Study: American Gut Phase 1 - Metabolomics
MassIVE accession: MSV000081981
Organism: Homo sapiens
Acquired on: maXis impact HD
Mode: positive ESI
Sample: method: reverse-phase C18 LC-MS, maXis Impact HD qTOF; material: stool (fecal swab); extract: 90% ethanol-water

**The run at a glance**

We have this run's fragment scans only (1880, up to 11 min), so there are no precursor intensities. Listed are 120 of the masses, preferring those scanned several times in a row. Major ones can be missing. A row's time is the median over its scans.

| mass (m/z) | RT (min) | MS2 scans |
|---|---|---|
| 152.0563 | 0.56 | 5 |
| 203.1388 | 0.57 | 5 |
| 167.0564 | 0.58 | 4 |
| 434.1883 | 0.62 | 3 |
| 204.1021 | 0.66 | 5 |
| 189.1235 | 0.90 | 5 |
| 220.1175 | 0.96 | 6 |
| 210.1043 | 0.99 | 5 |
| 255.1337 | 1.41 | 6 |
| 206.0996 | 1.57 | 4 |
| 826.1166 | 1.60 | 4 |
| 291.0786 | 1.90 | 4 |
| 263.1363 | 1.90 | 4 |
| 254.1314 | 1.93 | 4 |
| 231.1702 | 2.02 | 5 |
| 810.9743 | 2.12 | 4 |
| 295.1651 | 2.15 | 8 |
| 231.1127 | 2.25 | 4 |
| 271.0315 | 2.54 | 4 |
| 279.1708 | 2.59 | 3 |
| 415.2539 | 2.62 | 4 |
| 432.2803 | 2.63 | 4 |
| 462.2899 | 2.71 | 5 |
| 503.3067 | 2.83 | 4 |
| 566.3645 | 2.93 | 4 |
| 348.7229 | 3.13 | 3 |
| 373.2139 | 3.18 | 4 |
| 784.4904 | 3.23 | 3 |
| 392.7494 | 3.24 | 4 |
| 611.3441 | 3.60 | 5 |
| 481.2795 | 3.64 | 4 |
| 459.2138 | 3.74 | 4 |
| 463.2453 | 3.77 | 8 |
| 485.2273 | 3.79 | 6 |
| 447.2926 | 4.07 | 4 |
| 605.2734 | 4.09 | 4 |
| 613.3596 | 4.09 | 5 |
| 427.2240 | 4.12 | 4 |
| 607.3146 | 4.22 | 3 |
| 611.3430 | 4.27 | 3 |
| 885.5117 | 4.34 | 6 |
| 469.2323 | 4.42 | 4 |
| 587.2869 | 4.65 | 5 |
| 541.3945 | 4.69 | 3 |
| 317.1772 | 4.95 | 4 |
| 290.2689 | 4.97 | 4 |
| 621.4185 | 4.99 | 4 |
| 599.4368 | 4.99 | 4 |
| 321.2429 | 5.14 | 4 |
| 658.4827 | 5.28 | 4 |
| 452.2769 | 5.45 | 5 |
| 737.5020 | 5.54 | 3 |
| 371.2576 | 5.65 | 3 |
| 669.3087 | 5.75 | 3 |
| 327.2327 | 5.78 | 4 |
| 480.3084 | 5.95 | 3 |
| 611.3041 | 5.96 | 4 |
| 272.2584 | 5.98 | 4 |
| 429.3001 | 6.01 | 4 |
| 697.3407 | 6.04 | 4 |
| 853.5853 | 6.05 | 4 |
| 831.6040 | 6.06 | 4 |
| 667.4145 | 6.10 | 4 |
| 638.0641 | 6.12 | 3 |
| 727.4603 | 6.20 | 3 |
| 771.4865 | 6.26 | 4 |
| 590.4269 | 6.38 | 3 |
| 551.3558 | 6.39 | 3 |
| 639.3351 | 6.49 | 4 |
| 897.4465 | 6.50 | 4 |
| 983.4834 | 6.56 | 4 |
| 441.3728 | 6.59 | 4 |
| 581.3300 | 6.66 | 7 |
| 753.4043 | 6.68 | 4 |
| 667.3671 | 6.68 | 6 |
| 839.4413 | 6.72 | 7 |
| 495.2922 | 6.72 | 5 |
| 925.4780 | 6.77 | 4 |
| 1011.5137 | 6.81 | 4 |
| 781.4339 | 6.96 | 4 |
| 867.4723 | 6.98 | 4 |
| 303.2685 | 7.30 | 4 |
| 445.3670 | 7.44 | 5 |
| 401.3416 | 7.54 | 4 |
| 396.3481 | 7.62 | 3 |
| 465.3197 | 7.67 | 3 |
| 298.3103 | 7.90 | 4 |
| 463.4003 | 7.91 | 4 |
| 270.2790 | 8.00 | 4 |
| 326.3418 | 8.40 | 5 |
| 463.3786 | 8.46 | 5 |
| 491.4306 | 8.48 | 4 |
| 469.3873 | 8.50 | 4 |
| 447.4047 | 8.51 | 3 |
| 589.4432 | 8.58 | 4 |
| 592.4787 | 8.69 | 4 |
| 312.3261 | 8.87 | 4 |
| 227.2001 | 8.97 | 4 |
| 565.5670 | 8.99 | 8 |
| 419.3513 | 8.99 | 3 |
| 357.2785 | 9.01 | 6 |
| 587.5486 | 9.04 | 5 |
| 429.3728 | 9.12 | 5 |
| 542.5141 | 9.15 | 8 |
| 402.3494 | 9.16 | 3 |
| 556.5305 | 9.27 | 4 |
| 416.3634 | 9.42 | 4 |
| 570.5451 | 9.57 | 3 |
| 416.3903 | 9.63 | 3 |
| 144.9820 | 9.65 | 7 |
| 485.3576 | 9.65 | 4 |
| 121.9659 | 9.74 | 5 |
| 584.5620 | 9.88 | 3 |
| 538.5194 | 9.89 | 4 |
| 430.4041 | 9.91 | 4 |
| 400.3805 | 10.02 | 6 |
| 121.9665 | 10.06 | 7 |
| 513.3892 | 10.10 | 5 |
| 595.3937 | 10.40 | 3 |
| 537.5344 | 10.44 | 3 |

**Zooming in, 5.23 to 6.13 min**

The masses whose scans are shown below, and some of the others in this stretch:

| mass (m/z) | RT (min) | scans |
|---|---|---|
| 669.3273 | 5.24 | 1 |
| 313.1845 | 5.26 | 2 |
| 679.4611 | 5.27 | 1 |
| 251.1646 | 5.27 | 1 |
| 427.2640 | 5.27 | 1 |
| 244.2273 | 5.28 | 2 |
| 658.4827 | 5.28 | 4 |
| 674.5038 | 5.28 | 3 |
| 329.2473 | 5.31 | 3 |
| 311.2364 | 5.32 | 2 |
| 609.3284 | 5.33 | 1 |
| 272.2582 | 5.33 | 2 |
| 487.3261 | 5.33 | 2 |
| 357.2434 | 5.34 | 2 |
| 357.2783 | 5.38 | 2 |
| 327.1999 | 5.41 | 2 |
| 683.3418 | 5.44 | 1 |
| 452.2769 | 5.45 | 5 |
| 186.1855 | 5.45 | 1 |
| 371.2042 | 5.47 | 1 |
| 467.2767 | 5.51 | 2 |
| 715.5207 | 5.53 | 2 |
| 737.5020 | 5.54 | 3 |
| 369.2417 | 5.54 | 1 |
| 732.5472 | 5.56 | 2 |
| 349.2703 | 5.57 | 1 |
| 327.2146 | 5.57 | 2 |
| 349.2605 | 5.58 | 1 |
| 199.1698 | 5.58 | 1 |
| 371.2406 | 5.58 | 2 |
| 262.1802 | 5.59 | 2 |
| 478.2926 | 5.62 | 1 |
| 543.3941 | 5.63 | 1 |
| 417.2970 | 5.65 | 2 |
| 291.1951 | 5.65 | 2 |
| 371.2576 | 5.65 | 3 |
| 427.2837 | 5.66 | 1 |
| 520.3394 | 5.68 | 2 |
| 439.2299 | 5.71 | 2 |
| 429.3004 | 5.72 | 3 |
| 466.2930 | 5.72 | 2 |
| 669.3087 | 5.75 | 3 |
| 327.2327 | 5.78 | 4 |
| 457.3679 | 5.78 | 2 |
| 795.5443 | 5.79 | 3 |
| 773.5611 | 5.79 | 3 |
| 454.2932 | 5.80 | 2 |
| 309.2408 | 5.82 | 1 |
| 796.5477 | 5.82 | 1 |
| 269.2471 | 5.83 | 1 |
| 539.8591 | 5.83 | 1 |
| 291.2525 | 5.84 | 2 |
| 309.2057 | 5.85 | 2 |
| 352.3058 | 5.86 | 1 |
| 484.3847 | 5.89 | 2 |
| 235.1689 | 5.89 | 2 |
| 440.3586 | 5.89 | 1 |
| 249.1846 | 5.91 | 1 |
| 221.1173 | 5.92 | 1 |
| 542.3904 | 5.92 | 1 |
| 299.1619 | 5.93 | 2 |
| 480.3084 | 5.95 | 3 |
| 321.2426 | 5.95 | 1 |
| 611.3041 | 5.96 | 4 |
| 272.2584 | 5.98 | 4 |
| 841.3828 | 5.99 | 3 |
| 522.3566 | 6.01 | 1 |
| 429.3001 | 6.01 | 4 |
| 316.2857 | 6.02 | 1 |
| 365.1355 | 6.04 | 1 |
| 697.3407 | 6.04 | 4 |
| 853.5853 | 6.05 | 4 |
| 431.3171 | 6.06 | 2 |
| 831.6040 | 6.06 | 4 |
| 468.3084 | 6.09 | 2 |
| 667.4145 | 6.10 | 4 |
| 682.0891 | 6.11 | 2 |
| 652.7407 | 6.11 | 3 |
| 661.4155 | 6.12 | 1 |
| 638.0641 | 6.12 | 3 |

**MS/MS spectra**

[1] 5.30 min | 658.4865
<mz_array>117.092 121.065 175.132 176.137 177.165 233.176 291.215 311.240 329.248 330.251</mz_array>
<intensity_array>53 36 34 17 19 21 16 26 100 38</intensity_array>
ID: By mass alone: 121.065 C8H9O+, 117.092 C6H13O2+. No formula scored well. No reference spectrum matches.

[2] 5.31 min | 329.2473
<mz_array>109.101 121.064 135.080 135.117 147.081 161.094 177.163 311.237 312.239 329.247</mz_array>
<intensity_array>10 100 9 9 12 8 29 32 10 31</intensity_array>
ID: Ion C22H33O2+, likely [M+H]+ of C22H32O2; structure open. Estimated probability 0.87. Likely class: Steroids and steroid derivatives.
Chance of each structure for C22H32O2 [M+H]+:
CC(CO)C1CCC2C3CCC4=CC(=O)C=CC4(C)C3CCC12C (0.18)
CCCC1(O)CCC2C3CCc4cc(OC)ccc4C3CCC21C (0.10)
CCC1(C)CC(O)C2(C)CCC3c4ccc(OC)cc4CCC3C12 (0.03)
other (0.69)
Peak formulas, by exact mass:
m/z 329.247 C22H33O2+ (precursor)
m/z 311.237 C22H31O+ loss of H2O
m/z 177.163 C13H21+
m/z 147.081 C10H11O+
m/z 135.117 C10H15+
m/z 135.080 C9H11O+
m/z 121.064 C8H9O+
m/z 109.101 C8H13+

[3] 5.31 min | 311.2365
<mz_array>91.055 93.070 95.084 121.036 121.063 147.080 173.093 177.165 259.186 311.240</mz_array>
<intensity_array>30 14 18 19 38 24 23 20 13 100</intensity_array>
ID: By mass alone: 93.070 C7H9+. No formula scored well. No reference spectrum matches.

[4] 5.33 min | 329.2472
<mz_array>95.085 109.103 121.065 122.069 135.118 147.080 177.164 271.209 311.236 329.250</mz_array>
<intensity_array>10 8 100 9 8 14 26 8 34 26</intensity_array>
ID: Ion formula C22H33O2+; adduct and structure open. Estimated probability 1.00. Likely class: Steroids and steroid derivatives.
Peak formulas, by exact mass:
m/z 329.250 C22H33O2+ (precursor)
m/z 311.236 C22H31O+ loss of H2O
m/z 177.164 C13H21+
m/z 147.080 C10H11O+
m/z 121.065 C8H9O+
m/z 95.085 C7H11+

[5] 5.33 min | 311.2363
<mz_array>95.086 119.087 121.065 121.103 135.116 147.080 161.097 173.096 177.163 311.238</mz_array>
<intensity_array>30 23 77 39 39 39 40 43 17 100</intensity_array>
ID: Ion C22H31O+, likely [M+H]+ of C22H30O; structure open.

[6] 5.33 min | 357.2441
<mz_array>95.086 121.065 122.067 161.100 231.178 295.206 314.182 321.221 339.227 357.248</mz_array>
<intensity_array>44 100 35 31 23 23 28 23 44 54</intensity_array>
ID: Ion formula C23H33O3+; adduct and structure open. A better scan would help confirm this.

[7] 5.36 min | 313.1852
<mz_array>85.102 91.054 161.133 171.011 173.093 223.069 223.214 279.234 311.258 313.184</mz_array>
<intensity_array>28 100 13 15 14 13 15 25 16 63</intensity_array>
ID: Best ion formula, uncertain: C17H29O3S+. A better scan would help confirm this.

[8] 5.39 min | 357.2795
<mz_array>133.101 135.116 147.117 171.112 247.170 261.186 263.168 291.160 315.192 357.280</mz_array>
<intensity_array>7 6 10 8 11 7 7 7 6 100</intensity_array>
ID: Best ion formula, uncertain: C24H37O2+.

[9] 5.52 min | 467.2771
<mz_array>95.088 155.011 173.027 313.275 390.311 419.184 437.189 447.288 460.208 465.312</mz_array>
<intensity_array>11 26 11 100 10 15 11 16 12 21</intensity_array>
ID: Best ion formula, uncertain: C22H44O8P+. Estimated probability 0.58.
Peak formulas, by exact mass:
m/z 313.275 C19H37O3+
m/z 155.011 C3H8O5P+

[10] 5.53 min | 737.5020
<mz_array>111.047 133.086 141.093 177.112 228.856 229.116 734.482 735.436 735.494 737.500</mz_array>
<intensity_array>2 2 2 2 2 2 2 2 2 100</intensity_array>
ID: Best ion formula, uncertain: C36H74NaO13+. This ion alone may not settle the call.

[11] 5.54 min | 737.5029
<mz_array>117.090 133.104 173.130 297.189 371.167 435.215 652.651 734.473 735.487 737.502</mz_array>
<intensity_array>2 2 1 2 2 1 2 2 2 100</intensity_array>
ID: Ion formula C36H74NaO13+; adduct and structure open. This ion alone may not settle the call.

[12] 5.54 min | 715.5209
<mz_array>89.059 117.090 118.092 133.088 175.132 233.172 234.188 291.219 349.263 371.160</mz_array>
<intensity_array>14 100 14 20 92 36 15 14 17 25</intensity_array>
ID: Ion C36H75O13+, likely [M+H]+ of C36H74O13; structure open. Estimated probability 0.70. Likely class: Organooxygen compounds.
Chance of each structure for C36H74O13 [M+H]+:
PPG (12), CC(O)COC(C)COC(C)COC(C)COC(C)COC(C)COC(C)COC(C)COC(C)COC(C)COC(C)COC(C)CO (0.43)
other (0.57)
Peak formulas, by exact mass:
m/z 175.132 C9H19O3+
m/z 117.090 C6H13O2+
m/z 89.059 C4H9O2+

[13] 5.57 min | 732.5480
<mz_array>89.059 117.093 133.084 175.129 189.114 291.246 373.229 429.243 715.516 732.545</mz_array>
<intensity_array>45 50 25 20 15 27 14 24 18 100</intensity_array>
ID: Elutes with scan 12, and the two masses fit one molecule, C36H74O13, as [M+H]+ there and [M+NH4]+ here. So this ion is probably C36H78NO13+.

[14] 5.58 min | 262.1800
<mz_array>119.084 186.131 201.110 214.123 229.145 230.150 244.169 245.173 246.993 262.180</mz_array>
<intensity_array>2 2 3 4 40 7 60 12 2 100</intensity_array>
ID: Ion formula C16H24NO2+; adduct and structure open. A better scan would help confirm this. Estimated probability 0.92.
Peak formulas, by exact mass:
m/z 262.180 C16H24NO2+ (precursor)
m/z 244.169 C16H22NO+ loss of H2O
m/z 229.145 C15H19NO+•
m/z 214.123 C14H16NO+

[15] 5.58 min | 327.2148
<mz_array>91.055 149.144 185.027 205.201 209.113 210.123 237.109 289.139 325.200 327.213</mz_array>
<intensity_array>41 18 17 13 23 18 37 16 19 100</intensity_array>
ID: Ion formula C16H32NaO5+; adduct and structure open. This ion alone may not settle the call.

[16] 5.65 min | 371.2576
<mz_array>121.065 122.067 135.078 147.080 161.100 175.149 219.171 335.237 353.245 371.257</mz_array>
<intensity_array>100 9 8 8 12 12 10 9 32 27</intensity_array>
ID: Ion formula C24H35O3+; adduct and structure open. A better scan would help confirm this. Estimated probability 0.95.
Peak formulas, by exact mass:
m/z 371.257 C24H35O3+ (precursor)
m/z 335.237 C24H31O+ loss of 2 H2O
m/z 147.080 C10H11O+
m/z 121.065 C8H9O+

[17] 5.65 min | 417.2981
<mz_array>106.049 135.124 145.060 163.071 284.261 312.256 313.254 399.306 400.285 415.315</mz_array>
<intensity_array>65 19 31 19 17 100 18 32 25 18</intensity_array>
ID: Best ion formula, uncertain: C21H41N2O6+. A better scan would help confirm this.

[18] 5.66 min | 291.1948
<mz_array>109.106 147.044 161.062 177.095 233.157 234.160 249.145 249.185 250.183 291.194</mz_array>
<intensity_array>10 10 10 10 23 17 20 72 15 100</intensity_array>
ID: Ion C18H27O3+, likely [M+H]+ of C18H26O3; structure open.

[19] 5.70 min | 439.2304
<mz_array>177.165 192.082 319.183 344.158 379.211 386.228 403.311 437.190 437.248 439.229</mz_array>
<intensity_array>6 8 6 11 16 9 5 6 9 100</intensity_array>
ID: Best ion formula, uncertain: C21H36NaO8+.

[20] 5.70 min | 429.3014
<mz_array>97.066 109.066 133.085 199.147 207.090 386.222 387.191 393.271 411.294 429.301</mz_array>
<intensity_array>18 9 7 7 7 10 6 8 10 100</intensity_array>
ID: Ion formula C27H41O4+; adduct and structure open. A better scan would help confirm this.

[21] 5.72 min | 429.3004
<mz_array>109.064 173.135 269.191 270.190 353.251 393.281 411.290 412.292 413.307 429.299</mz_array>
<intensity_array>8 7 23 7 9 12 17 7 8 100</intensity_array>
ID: Ion formula C27H41O4+; adduct and structure open.

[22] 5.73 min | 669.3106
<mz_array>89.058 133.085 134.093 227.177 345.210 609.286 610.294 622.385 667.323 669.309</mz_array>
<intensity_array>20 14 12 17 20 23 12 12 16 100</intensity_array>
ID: Best ion formula, uncertain: C31H50NaO14+. A better scan would help confirm this.

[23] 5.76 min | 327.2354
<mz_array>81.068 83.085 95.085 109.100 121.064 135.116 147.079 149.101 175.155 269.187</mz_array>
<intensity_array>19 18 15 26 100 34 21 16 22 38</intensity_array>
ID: By mass alone: 95.085 C7H11+, 83.085 C6H11+. No formula scored well. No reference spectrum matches.

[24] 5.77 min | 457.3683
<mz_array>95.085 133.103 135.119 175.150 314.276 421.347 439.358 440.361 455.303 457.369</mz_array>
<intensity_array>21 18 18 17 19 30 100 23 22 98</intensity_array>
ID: Ion formula C30H49O3+; adduct and structure open.

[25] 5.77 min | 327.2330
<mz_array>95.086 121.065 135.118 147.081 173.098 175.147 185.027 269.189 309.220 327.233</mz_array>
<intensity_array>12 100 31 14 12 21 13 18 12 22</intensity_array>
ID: Ion C22H31O2+, likely [M+H]+ of C22H30O2; structure open. Estimated probability 0.78. Likely class: Steroids and steroid derivatives.
Chance of each structure for C22H30O2 [M+H]+:
CC(C=O)C1CCC2C3CCC4=CC(=O)C=CC4(C)C3CCC12C (0.26)
C=CCOC1CCC2C3CCc4cc(OC)ccc4C3CCC12C (0.03)
other (0.71)
Peak formulas, by exact mass:
m/z 327.233 C22H31O2+ (precursor)
m/z 309.220 C22H29O+ loss of H2O
m/z 269.189 C19H25O+ loss of C3H6O
m/z 175.147 C13H19+
m/z 147.081 C10H11O+
m/z 135.118 C10H15+
m/z 121.065 C8H9O+
m/z 95.086 C7H11+

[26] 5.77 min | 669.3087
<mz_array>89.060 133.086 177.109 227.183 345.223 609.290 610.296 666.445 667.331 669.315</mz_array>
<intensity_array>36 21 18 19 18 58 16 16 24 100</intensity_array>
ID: Mass differences fit C2H4O2 to 609.290. By mass alone: 89.060 C4H9O2+. Possible markers: 89.060 (polyethylene glycol unit). No formula scored well. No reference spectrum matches.

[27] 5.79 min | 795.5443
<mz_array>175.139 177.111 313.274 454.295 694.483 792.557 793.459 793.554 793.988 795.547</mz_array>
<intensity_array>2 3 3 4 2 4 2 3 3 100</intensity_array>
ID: Best ion formula, uncertain: C39H80NaO14+. This ion alone may not settle the call.

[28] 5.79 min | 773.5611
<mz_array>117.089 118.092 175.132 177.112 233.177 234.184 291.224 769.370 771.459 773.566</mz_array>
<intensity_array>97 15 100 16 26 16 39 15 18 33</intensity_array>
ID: Best ion formula, uncertain: C39H81O14+. A better scan would help confirm this. Much of the strong signal is not assigned to this ion.

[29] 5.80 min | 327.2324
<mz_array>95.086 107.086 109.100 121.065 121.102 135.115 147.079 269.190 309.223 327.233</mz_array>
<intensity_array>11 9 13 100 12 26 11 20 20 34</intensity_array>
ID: Ion C22H31O2+, likely [M+H]+ of C22H30O2; structure open. Estimated probability 0.79. Likely class: Steroids and steroid derivatives.
Chance of each structure for C22H30O2 [M+H]+:
CC(C=O)C1CCC2C3CCC4=CC(=O)C=CC4(C)C3CCC12C (0.26)
C=CCOC1CCC2C3CCc4cc(OC)ccc4C3CCC12C (0.03)
other (0.71)
Peak formulas, by exact mass:
m/z 327.233 C22H31O2+ (precursor)
m/z 309.223 C22H29O+ loss of H2O
m/z 269.190 C19H25O+ loss of C3H6O
m/z 121.065 C8H9O+
m/z 107.086 C8H11+
m/z 95.086 C7H11+

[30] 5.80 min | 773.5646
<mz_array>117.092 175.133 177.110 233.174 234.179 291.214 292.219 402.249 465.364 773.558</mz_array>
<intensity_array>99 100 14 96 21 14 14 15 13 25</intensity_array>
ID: Likely CC(O)COC(C)COC(C)COC(C)COC(C)COC(C)COC(C)COC(C)COC(C)COC(C)COC(C)COC(C)COC(C)CO (C39H80O14, [M+H]+). Estimated probability 0.72.
Chance of each structure for C39H80O14 [M+H]+:
CC(O)COC(C)COC(C)COC(C)COC(C)COC(C)COC(C)COC(C)COC(C)COC(C)COC(C)COC(C)COC(C)CO (0.72)
other (0.28)
Peak formulas, by exact mass:
m/z 773.558 C39H81O14+ (precursor)
m/z 292.219 C22H28+•
m/z 233.174 C12H25O4+
m/z 175.133 C9H19O3+
m/z 117.092 C6H13O2+

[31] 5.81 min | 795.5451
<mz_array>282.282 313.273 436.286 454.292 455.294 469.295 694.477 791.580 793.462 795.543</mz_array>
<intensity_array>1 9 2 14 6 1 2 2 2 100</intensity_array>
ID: Appears at about the same time as scan 30, and together they fit one molecule, C39H80O14, as [M+H]+ there and [M+Na]+ here. So this ion is probably C39H80NaO14+.

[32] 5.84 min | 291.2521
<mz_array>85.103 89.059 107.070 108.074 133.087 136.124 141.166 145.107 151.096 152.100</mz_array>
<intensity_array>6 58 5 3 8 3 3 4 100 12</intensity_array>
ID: Ion C16H35O4+, likely [M+H]+ of C16H34O4; structure open. Estimated probability 0.94. Likely class: Organooxygen compounds.
Peak formulas, by exact mass:
m/z 151.096 C6H15O4+
m/z 107.070 C4H11O3+

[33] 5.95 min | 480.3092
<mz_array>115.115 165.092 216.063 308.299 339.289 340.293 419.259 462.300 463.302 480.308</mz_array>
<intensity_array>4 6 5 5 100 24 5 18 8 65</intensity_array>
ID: lysophosphatidylethanolamine; LPE 18:1; C23H46NO7P; [M+H]+. Double-bond position and branching are not determined.
Peak formulas, by exact mass:
m/z 480.308 C23H47NO7P+ (precursor)
m/z 462.300 C23H45NO6P+ loss of H2O
m/z 339.289 C21H39O3+
m/z 216.063 C5H15NO6P+

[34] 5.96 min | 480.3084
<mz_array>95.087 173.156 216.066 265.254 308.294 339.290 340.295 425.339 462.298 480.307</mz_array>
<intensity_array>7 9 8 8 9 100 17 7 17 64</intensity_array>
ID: lysophosphatidylethanolamine; LPE 18:1; C23H46NO7P; [M+H]+.
Peak formulas, by exact mass:
m/z 480.307 C23H47NO7P+ (precursor)
m/z 462.298 C23H45NO6P+ loss of H2O
m/z 339.290 C21H39O3+
m/z 308.294 C20H38NO+
m/z 265.254 C18H33O+

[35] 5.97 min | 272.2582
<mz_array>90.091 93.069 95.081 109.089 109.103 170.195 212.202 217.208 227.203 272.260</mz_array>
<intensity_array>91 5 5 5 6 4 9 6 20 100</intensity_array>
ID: Ion C16H34NO2+, likely [M+H]+ of C16H33NO2; structure open. Estimated probability 0.90. Likely class: Fatty Acyls.
Chance of each structure for C16H33NO2 [M+H]+:
N-ethyl-N-(2-hydroxyethyl)dodecanamide, CCCCCCCCCCCC(=O)N(CC)CCO (0.15)
other (0.85)
Peak formulas, by exact mass:
m/z 272.260 C16H34NO2+ (precursor)
m/z 212.202 C13H26NO+ loss of C3H8O
m/z 93.069 C7H9+
m/z 90.091 C4H12NO+

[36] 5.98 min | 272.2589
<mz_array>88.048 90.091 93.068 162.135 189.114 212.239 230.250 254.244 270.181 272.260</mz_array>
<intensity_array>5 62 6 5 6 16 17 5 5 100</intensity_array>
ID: Ion formula C16H34NO2+; adduct and structure open. Estimated probability 0.94.
Chance of each structure for C16H33NO2 [M+H]+:
3-dehydrohexadecasphinganine, CCCCCCCCCCCCCC(=O)C(N)CO (0.05)
N-(4-hydroxybutyl)dodecanamide, CCCCCCCCCCCC(=O)NCCCCO (0.04)
N-dodecyl-N-(2-hydroxyethyl)acetamide, CCCCCCCCCCCCN(CCO)C(C)=O (0.03)
other (0.88)
Peak formulas, by exact mass:
m/z 272.260 C16H34NO2+ (precursor)
m/z 90.091 C4H12NO+

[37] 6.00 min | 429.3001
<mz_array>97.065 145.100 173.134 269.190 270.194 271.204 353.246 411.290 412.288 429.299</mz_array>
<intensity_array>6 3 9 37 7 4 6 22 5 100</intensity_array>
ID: Ion formula C27H41O4+; adduct and structure open. Estimated probability 0.98.
Peak formulas, by exact mass:
m/z 411.290 C27H39O3+ loss of H2O
m/z 353.246 C24H33O2+ loss of C3H8O2
m/z 271.204 C19H27O+
m/z 269.190 C19H25O+
m/z 145.100 C11H13+
m/z 97.065 C6H9O+

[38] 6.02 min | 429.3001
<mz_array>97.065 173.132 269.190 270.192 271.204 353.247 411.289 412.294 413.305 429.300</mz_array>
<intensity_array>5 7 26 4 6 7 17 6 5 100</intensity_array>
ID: Ion C27H41O4+, likely [M+H]+ of C27H40O4; structure open. Estimated probability 0.92.
Chance of each structure for C27H40O4 [M+H]+:
CC1C2C(CC3C4CC=C5CC(=O)CCC5(C)C4CCC32C)OC12CCC(C)(O)CO2 (0.05)
CC1C2C(CC3C4CCC5=CC(=O)CCC5(C)C4CCC32C)OC12CCC(C)(CO)O2 (in silico) (0.05)
other (0.90)
Peak formulas, by exact mass:
m/z 429.300 C27H41O4+ (precursor)
m/z 411.289 C27H39O3+ loss of H2O
m/z 353.247 C24H33O2+ loss of C3H8O2
m/z 269.190 C19H25O+
m/z 173.132 C13H17+
m/z 97.065 C6H9O+

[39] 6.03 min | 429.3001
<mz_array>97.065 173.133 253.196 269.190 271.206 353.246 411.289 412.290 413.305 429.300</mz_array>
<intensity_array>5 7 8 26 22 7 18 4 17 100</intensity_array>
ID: Best ion formula, uncertain: C27H41O4+. Estimated probability 0.77. Likely class: Steroids and steroid derivatives.
Peak formulas, by exact mass:
m/z 429.300 C27H41O4+ (precursor)
m/z 411.289 C27H39O3+ loss of H2O
m/z 353.246 C24H33O2+ loss of C3H8O2
m/z 271.206 C19H27O+
m/z 269.190 C19H25O+
m/z 253.196 C19H25+
m/z 173.133 C13H17+
m/z 97.065 C6H9O+

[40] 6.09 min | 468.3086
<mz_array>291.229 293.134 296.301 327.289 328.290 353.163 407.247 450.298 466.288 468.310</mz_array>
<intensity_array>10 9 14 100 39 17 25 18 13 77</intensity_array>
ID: Lipid: LPE 17:0 (C22H46NO7P, [M+H]+). The spectrum gives chain length, not branching or attachment site.
Peak formulas, by exact mass:
m/z 468.310 C22H47NO7P+ (precursor)
m/z 450.298 C22H45NO6P+ loss of H2O
m/z 327.289 C20H39O3+

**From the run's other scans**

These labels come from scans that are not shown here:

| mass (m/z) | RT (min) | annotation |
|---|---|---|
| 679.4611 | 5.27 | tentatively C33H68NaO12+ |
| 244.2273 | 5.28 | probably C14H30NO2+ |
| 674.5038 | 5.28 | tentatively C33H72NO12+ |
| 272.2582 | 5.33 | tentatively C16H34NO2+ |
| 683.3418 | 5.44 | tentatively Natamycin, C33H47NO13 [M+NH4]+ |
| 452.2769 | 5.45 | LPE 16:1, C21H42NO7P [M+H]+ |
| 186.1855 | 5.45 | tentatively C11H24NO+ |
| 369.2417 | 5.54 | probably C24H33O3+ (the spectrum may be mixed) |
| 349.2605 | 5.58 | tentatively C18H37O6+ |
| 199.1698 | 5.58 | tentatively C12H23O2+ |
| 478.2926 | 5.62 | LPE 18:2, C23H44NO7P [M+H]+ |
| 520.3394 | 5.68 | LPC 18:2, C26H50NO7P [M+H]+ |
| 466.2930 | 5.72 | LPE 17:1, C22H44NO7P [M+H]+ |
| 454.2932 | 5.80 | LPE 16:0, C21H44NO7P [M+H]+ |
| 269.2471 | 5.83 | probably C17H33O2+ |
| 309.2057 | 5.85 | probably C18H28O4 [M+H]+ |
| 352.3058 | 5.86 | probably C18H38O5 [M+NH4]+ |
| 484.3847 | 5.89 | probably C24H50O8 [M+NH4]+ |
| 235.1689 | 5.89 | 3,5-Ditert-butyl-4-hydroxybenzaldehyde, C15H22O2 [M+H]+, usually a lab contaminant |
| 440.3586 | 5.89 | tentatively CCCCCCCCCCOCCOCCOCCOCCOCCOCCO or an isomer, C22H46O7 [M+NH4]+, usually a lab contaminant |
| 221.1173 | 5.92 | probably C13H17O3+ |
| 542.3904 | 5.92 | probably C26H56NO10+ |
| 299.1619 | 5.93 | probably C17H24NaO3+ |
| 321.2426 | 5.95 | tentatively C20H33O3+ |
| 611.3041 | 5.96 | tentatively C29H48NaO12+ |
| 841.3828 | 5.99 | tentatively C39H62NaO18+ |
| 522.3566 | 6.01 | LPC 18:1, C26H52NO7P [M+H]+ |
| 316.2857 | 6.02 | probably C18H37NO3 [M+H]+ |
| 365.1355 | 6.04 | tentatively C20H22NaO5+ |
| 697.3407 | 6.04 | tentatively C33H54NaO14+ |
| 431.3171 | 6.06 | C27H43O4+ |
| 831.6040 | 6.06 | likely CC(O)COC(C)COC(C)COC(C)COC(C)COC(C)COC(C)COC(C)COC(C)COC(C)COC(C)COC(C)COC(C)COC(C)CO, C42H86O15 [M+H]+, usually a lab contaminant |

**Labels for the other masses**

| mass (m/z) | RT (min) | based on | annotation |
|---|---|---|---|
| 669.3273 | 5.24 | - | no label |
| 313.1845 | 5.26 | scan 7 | tentatively C17H29O3S+ |
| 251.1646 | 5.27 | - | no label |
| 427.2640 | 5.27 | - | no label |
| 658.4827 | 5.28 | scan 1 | no label |
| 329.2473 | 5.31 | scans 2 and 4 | probably C22H32O2 [M+H]+ |
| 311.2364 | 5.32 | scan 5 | probably C22H30O [M+H]+ |
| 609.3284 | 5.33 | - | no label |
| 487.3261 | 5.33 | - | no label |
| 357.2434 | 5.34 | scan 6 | probably C23H33O3+ |
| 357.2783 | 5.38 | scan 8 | tentatively C24H37O2+ |
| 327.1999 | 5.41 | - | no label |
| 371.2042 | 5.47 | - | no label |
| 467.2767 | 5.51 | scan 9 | tentatively C22H44O8P+ |
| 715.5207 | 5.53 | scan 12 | probably C36H74O13 [M+H]+ |
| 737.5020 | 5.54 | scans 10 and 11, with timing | probably [M+Na]+ of the molecule that gives 715.5207 (C36H74O13) |
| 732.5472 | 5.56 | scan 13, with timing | probably [M+NH4]+ of the molecule that gives 715.5207 (C36H74O13) |
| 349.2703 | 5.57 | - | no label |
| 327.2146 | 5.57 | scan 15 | probably C16H32NaO5+ |
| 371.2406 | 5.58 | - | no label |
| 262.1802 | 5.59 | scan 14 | probably C16H24NO2+ |
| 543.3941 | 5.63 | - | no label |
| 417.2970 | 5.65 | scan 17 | tentatively C21H41N2O6+ |
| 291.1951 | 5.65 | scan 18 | probably C18H26O3 [M+H]+ |
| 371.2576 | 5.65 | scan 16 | probably C24H35O3+ |
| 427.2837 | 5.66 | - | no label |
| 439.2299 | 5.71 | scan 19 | tentatively C21H36NaO8+ |
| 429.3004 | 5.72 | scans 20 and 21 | probably C27H41O4+ |
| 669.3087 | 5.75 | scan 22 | tentatively C31H50NaO14+ |
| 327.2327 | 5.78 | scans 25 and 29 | probably C22H30O2 [M+H]+ |
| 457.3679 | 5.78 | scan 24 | probably C30H49O3+ |
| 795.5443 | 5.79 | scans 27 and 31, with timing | probably [M+Na]+ of the molecule that gives 773.5611 (C39H80O14), usually a lab contaminant |
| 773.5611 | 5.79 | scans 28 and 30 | likely CC(O)COC(C)COC(C)COC(C)COC(C)COC(C)COC(C)COC(C)COC(C)COC(C)COC(C)COC(C)COC(C)CO, C39H80O14 [M+H]+, usually a lab contaminant |
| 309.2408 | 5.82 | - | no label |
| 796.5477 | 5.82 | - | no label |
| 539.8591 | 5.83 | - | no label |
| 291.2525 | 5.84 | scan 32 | probably C16H34O4 [M+H]+ |
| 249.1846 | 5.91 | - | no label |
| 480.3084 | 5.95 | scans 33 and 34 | LPE 18:1, C23H46NO7P [M+H]+ |
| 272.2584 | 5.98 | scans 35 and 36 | probably C16H33NO2 [M+H]+ |
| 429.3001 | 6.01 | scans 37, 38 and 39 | probably C27H40O4 [M+H]+ |
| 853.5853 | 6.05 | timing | probably [M+Na]+ of the molecule that gives 831.6040 (C42H86O15), usually a lab contaminant |
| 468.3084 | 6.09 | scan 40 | LPE 17:0, C22H46NO7P [M+H]+ |
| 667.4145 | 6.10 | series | likely an ethoxylated polymer, one of a series 44.026 Da apart in neutral mass |
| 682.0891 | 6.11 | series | likely an ethoxylated polymer, one of a series 44.026 Da apart in neutral mass |
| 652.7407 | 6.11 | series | likely an ethoxylated polymer, one of a series 44.026 Da apart in neutral mass |
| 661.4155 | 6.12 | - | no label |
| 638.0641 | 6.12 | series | likely an ethoxylated polymer, one of a series 44.026 Da apart in neutral mass |

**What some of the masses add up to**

- At 5.53 min, 3 masses probably come from one molecule, C36H74O13: 715.5207 [M+H]+, 737.5020 [M+Na]+ and 732.5472 [M+NH4]+.
- At 5.79 min, 2 masses probably come from one molecule, likely CC(O)COC(C)COC(C)COC(C)COC(C)COC(C)COC(C)COC(C)COC(C)COC(C)COC(C)COC(C)COC(C)CO (C39H80O14), usually a lab contaminant: 773.5611 [M+H]+ and 795.5443 [M+Na]+.
- At 6.06 min, 2 masses probably come from one molecule, likely CC(O)COC(C)COC(C)COC(C)COC(C)COC(C)COC(C)COC(C)COC(C)COC(C)COC(C)COC(C)COC(C)COC(C)CO (C42H86O15), usually a lab contaminant: 831.6040 [M+H]+ and 853.5853 [M+Na]+.